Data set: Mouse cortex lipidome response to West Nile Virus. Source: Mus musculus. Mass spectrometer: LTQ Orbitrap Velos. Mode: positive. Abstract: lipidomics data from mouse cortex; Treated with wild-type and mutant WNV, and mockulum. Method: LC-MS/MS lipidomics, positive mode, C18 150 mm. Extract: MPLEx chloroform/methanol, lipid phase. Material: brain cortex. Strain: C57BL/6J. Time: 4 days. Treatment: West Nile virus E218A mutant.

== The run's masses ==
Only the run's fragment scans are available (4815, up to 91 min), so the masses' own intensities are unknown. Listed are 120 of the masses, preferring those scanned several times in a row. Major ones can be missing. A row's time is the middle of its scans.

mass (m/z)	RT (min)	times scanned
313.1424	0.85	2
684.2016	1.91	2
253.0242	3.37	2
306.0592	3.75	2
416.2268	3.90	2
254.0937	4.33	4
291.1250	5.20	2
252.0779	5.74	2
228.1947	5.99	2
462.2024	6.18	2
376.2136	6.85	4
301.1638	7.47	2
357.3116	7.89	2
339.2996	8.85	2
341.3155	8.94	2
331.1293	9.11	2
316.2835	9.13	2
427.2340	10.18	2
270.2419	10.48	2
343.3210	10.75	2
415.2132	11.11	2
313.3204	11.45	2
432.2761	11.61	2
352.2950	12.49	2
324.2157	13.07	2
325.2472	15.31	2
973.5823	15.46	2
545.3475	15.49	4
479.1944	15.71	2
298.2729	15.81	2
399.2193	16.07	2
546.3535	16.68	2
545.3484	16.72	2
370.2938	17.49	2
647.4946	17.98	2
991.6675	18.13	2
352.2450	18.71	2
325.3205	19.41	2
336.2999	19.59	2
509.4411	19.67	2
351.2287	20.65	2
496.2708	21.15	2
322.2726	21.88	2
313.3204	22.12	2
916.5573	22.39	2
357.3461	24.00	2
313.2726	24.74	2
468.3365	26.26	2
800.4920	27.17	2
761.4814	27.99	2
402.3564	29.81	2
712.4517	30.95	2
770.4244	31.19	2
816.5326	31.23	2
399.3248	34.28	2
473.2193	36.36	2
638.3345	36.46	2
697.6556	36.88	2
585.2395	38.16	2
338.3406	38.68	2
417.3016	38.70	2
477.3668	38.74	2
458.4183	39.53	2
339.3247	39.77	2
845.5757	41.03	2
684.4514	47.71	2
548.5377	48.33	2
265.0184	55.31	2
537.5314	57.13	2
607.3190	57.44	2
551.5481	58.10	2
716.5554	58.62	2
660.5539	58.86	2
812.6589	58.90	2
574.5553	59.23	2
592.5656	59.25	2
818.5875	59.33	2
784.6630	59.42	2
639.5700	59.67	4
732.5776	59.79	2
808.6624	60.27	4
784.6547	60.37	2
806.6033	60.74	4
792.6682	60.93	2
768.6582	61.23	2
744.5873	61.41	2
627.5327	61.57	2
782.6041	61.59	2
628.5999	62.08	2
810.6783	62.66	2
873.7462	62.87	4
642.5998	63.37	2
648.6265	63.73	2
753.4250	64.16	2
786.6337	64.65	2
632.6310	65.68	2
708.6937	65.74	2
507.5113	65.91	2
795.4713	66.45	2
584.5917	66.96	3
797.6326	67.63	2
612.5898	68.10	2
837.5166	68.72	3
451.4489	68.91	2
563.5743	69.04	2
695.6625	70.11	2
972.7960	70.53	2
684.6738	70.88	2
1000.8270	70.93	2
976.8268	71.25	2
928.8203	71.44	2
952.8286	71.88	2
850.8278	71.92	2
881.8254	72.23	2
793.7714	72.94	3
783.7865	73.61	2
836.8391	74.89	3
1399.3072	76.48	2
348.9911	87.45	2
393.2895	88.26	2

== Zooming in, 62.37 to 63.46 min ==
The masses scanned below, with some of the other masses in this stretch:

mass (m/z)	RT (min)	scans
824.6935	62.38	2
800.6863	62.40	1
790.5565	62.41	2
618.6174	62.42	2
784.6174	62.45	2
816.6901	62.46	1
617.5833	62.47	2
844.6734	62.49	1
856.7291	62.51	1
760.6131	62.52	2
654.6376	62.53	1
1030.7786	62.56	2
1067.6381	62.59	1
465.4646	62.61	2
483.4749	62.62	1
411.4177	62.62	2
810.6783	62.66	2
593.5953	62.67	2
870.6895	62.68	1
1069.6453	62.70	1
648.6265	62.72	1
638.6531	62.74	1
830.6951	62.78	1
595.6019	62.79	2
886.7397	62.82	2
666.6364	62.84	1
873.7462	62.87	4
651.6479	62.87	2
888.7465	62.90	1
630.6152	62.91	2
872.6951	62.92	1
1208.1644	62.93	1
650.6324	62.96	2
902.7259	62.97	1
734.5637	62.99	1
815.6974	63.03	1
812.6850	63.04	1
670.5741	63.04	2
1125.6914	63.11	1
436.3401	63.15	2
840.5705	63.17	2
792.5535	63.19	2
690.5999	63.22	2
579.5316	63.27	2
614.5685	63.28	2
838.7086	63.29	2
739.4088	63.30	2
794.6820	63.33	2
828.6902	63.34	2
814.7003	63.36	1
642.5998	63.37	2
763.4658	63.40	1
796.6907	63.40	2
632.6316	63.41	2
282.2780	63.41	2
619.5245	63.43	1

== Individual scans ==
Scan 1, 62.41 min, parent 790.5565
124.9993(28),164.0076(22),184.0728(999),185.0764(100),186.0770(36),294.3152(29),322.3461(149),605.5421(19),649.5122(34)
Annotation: C42H81NO10P+; most likely C42H80NO10P as [M+H]+. No structure assigned. This scan alone may not settle the call.
Fragment ions:
- 322.3461 C22H44N+
- 184.0728 C5H15NO4P+

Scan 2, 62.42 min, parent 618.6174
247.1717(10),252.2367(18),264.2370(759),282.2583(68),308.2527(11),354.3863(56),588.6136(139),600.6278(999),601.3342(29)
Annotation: Ion formula C41H80NO2+; adduct and structure open. This scan alone may not settle the call. Some main peaks are unassigned, so the spectrum may be mixed.

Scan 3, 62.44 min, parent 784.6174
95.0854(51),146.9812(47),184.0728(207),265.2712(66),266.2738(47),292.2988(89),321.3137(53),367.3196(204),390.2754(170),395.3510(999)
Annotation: C45H87NO7P+; most likely C45H86NO7P as [M+H]+. No structure assigned.
Fragment ions:
- 395.3510 C25H47O3+
- 390.2754 C20H41NO4P+
- 367.3196 C23H43O3+
- 321.3137 C22H41O+
- 292.2988 C20H38N+
- 184.0728 C5H15NO4P+
- 95.0854 C7H11+

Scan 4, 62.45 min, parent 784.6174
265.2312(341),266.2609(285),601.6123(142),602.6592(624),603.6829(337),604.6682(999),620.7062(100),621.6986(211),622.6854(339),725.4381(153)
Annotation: Ion formula C45H87NO7P+; adduct and structure open. This scan alone may not settle the call.

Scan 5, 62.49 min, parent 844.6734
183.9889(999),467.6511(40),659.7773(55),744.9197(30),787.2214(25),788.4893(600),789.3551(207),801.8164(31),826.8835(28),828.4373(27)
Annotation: Ion formula C48H95NO8P+; adduct and structure open. This scan alone may not settle the call.

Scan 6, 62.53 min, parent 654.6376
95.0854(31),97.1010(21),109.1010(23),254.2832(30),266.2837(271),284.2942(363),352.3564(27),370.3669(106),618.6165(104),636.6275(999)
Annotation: C41H84NO4+; most likely C41H83NO4 as [M+H]+. No structure assigned. Class: Sphingolipids.
Fragment ions:
- 636.6275 C41H82NO3+
- 618.6165 C41H80NO2+
- 370.3669 C23H48NO2+
- 284.2942 C18H38NO+
- 266.2837 C18H36N+

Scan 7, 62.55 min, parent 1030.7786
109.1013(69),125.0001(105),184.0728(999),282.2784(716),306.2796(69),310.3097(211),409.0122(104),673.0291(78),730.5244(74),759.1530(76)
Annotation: C61H109NO9P+; most likely C61H110NO10P as [M+H-H2O]+. No structure assigned.
Fragment ions:
- 310.3097 C20H40NO+
- 306.2796 C20H36NO+
- 282.2784 C18H36NO+
- 184.0728 C5H15NO4P+
- 125.0001 C2H6O4P+
- 109.1013 C8H13+
Ranked candidates for C61H108NO9P [M+H]+:
- CCC=CCC=CCC=CCC=CCC=CCC=CCCC(=O)OC(COC(=O)CCCCCCCCCCCCCCCCC)COP(=O)(O)OCCNC(=O)CCCCCCCCCCCCCCC, p=13%
- CCC=CCC=CCC=CCC=CCC=CCC=CCCC(=O)OCC(COP(=O)(O)OCCNC(=O)CCCCCCCCCCCCCCC)OC(=O)CCCCCCCCCCCCCCCCC, p=6%
- CCCCCC=CCC=CCC=CCC=CCCCC(=O)OC(COC(=O)CCCCCCCCCC=CCC=CCCCCC)COP(=O)(O)OCCNC(=O)CCCCCCCCCCCCCCC, p=5%
- none of these, p=76%

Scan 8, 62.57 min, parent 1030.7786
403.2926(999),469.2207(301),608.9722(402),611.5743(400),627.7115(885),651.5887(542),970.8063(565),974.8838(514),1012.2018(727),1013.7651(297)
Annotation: Best ion formula, uncertain: C61H109NO9P+. This scan alone may not settle the call.

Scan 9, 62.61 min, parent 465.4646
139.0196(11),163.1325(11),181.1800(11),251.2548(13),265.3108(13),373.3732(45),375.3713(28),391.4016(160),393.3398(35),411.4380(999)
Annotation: Best ion formula, uncertain: C31H61O2+. Another ion of the same compound would help confirm this.

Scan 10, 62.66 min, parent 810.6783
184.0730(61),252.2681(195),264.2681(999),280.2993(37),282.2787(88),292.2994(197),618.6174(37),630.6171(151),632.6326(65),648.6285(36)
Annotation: Fragments are those of a hexosylceramide. Mass fits HexCer 18:1;O2/24:1, C48H91NO8, as [M+H]+.
Fragment ions:
- 632.6326 C42H82NO2+
- 630.6171 C42H80NO2+
- 292.2994 C20H38N+
- 282.2787 C18H36NO+
- 264.2681 C18H34N+
- 252.2681 C17H34N+

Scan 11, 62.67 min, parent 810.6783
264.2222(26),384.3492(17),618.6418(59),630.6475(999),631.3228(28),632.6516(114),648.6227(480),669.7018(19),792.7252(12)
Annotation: Ion formula C48H92NO8+; adduct and structure open. This scan alone may not settle the call.

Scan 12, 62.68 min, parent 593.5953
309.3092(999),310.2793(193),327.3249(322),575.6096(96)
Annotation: Best ion formula, uncertain: C38H77N2O2+. This scan alone may not settle the call. Some main peaks are unassigned, so the spectrum may be mixed.

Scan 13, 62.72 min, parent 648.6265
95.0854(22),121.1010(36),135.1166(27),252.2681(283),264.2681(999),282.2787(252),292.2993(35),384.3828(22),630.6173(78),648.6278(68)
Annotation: The fragments point to ceramide: Cer 18:1;O2/24:1, C42H81NO3, [M+H]+.
Fragment ions:
- 648.6278 precursor
- 630.6173 C42H80NO2+
- 282.2787 C18H36NO+
- 264.2681 C18H34N+
- 252.2681 C17H34N+

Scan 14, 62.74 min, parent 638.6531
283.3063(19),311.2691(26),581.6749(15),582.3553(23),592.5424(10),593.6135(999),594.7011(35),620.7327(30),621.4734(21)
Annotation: Likely inorganic or metal-containing ion.

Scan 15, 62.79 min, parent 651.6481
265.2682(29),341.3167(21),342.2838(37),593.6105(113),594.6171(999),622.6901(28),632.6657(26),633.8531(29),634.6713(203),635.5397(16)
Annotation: Likely inorganic or metal-containing ion.

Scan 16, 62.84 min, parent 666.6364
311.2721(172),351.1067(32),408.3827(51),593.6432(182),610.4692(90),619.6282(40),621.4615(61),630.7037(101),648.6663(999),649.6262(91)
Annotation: Best ion formula, uncertain: C42H84NO4+. Some main peaks are unassigned, so the spectrum may be mixed.

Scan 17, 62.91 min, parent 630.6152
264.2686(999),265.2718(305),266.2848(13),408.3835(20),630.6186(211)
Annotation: C42H80NO2+; most likely C42H81NO3 as [M+H-H2O]+. No structure assigned.
Fragment ions:
- 630.6186 precursor
- 264.2686 C18H34N+

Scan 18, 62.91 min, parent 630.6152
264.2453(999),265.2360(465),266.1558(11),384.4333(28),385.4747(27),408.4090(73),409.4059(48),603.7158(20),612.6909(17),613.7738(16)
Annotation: A weak lead: Cer 42:2;O2, C42H81NO3, [M+H-H2O]+. This scan alone may not settle the call.

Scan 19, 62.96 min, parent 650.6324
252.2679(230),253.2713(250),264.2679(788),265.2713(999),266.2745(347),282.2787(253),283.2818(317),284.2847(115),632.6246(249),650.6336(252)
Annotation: Likely inorganic or metal-containing ion. This scan alone may not settle the call.

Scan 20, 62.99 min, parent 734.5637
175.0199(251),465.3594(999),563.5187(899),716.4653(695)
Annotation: Best ion formula, uncertain: C40H81NO8P+. This scan alone may not settle the call.

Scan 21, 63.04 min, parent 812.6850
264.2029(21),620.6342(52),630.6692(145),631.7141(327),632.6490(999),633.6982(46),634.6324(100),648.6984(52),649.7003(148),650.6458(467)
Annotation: Best ion formula, uncertain: C48H92NO8+. The selected precursor is its M+2 isotope peak.

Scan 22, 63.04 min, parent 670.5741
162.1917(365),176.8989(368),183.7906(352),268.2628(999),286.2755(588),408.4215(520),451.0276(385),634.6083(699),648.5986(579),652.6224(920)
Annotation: Best ion formula, uncertain: C43H76NO4+.

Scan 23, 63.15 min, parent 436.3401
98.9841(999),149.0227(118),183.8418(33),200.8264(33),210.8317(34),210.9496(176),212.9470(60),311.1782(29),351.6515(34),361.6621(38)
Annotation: Best ion formula, uncertain: C26H46NO4+. Some main peaks are unassigned, so the spectrum may be mixed.

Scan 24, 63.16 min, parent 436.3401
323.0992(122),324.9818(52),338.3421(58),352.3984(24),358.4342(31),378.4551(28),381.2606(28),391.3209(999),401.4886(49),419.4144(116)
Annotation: Ion formula C26H46NO4+; adduct and structure open.
Fragment ions:
- 391.3209 C25H43O3+
- 338.3421 C22H44NO+

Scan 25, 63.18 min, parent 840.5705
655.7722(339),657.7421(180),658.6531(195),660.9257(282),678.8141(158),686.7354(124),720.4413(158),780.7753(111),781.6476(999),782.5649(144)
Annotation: Best ion formula, uncertain: C46H83NO10P+.

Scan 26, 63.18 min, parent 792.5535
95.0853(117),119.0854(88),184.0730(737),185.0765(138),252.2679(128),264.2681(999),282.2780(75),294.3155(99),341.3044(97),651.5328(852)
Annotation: Ion formula C45H79NO8P+; adduct and structure open.
Fragment ions:
- 651.5328 C43H71O4+
- 341.3044 C21H41O3+
- 294.3155 C20H40N+
- 282.2780 C18H36NO+
- 264.2681 C18H34N+
- 252.2679 C17H34N+
- 184.0730 C5H15NO4P+
- 119.0854 C9H11+
- 95.0853 C7H11+

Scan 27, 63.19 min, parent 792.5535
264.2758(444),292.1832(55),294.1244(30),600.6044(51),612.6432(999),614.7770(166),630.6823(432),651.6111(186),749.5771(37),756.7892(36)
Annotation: Ion formula C45H79NO8P+; adduct and structure open. This scan alone may not settle the call. Some main peaks are unassigned, so the spectrum may be mixed.

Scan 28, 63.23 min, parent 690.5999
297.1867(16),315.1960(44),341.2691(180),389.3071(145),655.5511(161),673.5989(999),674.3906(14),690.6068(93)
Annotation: Ion formula C43H80NO5+; adduct and structure open.
Fragment ions:
- 690.6068 precursor
- 673.5989 C43H79NO4+•
- 341.2691 C20H37O4+
- 315.1960 C20H27O3+

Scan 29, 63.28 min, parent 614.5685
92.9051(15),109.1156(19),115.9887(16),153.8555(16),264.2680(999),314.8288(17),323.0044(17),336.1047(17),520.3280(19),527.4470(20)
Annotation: Best ion formula, uncertain: C37H76NO5+. This scan alone may not settle the call.
Fragment ions:
- 264.2680 C18H34N+

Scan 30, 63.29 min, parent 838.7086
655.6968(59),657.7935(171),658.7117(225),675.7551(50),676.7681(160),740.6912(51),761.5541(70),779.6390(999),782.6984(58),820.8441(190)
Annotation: Ion formula C50H96NO8+; adduct and structure open. This scan alone may not settle the call.
Fragment ions:
- 779.6390 C47H87O8+
- 740.6912 C49H90NO3+

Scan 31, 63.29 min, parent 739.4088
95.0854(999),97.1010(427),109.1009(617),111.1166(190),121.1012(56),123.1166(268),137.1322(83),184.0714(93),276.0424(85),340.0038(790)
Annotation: Low-mass fragments fit 137.1322 C10H17+, 123.1166 C9H15+, 121.1012 C9H13+, 111.1166 C8H15+, 109.1009 C8H13+, 97.1010 C7H13+, 95.0854 C7H11+. Ranked ion formulas (unconfirmed): C36H59N4O12+ 0.09. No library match.

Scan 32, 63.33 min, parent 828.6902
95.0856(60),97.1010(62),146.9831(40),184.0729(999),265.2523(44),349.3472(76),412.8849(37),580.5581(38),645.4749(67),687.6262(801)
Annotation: Low-mass fragments fit 97.1010 C7H13+, 95.0856 C7H11+. Formula: undetermined. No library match.

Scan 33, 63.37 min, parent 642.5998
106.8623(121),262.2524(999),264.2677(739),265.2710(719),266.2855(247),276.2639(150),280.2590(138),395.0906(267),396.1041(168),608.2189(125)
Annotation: Best ion formula, uncertain: C39H80NO5+. This scan alone may not settle the call.

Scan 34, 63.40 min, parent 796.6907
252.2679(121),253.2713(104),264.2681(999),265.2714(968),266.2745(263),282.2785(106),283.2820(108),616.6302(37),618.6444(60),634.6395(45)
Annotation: Best ion formula, uncertain: C48H92NO7+. The selected precursor is its M+2 isotope peak.

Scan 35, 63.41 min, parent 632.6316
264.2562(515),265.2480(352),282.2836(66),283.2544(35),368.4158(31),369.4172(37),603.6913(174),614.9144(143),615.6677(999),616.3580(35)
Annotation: Likely inorganic or metal-containing ion.

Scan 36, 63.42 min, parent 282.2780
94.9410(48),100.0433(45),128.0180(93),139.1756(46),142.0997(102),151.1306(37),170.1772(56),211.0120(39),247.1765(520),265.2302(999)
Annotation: Best ion formula, uncertain: C18H36NO+. Some main peaks are unassigned, so the spectrum may be mixed.

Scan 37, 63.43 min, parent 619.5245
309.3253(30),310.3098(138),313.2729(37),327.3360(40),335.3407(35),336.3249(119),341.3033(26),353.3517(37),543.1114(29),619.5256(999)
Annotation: Best ion formula, uncertain: C37H72NaO5+. The call may need more than this one scan.

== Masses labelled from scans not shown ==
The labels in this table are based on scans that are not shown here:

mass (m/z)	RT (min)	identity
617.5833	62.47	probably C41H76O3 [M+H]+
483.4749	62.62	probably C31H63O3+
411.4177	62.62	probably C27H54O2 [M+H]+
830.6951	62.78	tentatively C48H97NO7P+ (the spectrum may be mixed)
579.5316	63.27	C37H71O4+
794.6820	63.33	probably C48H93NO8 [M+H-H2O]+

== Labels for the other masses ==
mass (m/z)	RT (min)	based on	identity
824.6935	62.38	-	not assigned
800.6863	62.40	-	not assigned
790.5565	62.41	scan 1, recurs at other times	probably C42H80NO10P [M+H]+ (perhaps background, or a peak's tail)
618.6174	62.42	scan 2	probably C41H80NO2+ (the spectrum may be mixed)
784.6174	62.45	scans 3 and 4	probably C45H86NO7P [M+H]+
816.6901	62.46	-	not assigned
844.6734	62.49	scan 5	probably C48H95NO8P+
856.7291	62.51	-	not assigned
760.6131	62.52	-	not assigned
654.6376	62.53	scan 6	probably C41H83NO4 [M+H]+
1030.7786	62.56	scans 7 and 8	probably C61H110NO10P [M+H-H2O]+
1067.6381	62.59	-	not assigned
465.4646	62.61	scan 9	tentatively C31H61O2+
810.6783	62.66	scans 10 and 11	HexCer 18:1;O2/24:1, C48H91NO8 [M+H]+
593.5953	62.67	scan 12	tentatively C38H77N2O2+ (the spectrum may be mixed)
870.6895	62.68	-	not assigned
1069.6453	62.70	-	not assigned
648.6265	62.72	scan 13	Cer 18:1;O2/24:1, C42H81NO3 [M+H]+
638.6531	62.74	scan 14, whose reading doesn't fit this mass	not assigned
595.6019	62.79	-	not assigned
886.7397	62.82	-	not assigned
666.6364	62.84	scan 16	tentatively C42H84NO4+ (the spectrum may be mixed)
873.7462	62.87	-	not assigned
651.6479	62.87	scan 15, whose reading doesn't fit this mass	not assigned
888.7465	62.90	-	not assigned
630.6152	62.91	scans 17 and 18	tentatively Cer 42:2;O2, C42H81NO3 [M+H-H2O]+
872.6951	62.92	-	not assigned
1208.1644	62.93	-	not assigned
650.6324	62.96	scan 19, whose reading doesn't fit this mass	not assigned
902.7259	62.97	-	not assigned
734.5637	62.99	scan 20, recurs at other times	tentatively C40H81NO8P+ (perhaps background, or a peak's tail)
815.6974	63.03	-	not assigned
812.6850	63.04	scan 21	perhaps an isotope peak of C48H92NO8+
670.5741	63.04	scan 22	tentatively C43H76NO4+
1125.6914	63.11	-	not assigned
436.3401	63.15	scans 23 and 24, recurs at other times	tentatively C26H46NO4+ (the spectrum may be mixed) (perhaps background, or a peak's tail)
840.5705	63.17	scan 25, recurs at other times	tentatively C46H83NO10P+ (perhaps background, or a peak's tail)
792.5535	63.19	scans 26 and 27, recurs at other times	C45H79NO8P+ (perhaps background, or a peak's tail)
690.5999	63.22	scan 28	C43H80NO5+
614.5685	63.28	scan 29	tentatively C37H76NO5+
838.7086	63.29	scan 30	probably C50H96NO8+
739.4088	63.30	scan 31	not assigned
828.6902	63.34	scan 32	not assigned
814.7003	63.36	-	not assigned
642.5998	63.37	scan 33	tentatively C39H80NO5+
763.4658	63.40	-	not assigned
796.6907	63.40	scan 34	perhaps an isotope peak of C48H92NO7+
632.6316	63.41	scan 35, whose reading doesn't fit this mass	not assigned
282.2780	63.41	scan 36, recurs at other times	tentatively C18H36NO+ (the spectrum may be mixed) (perhaps background, or a peak's tail)
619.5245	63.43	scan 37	tentatively C37H72NaO5+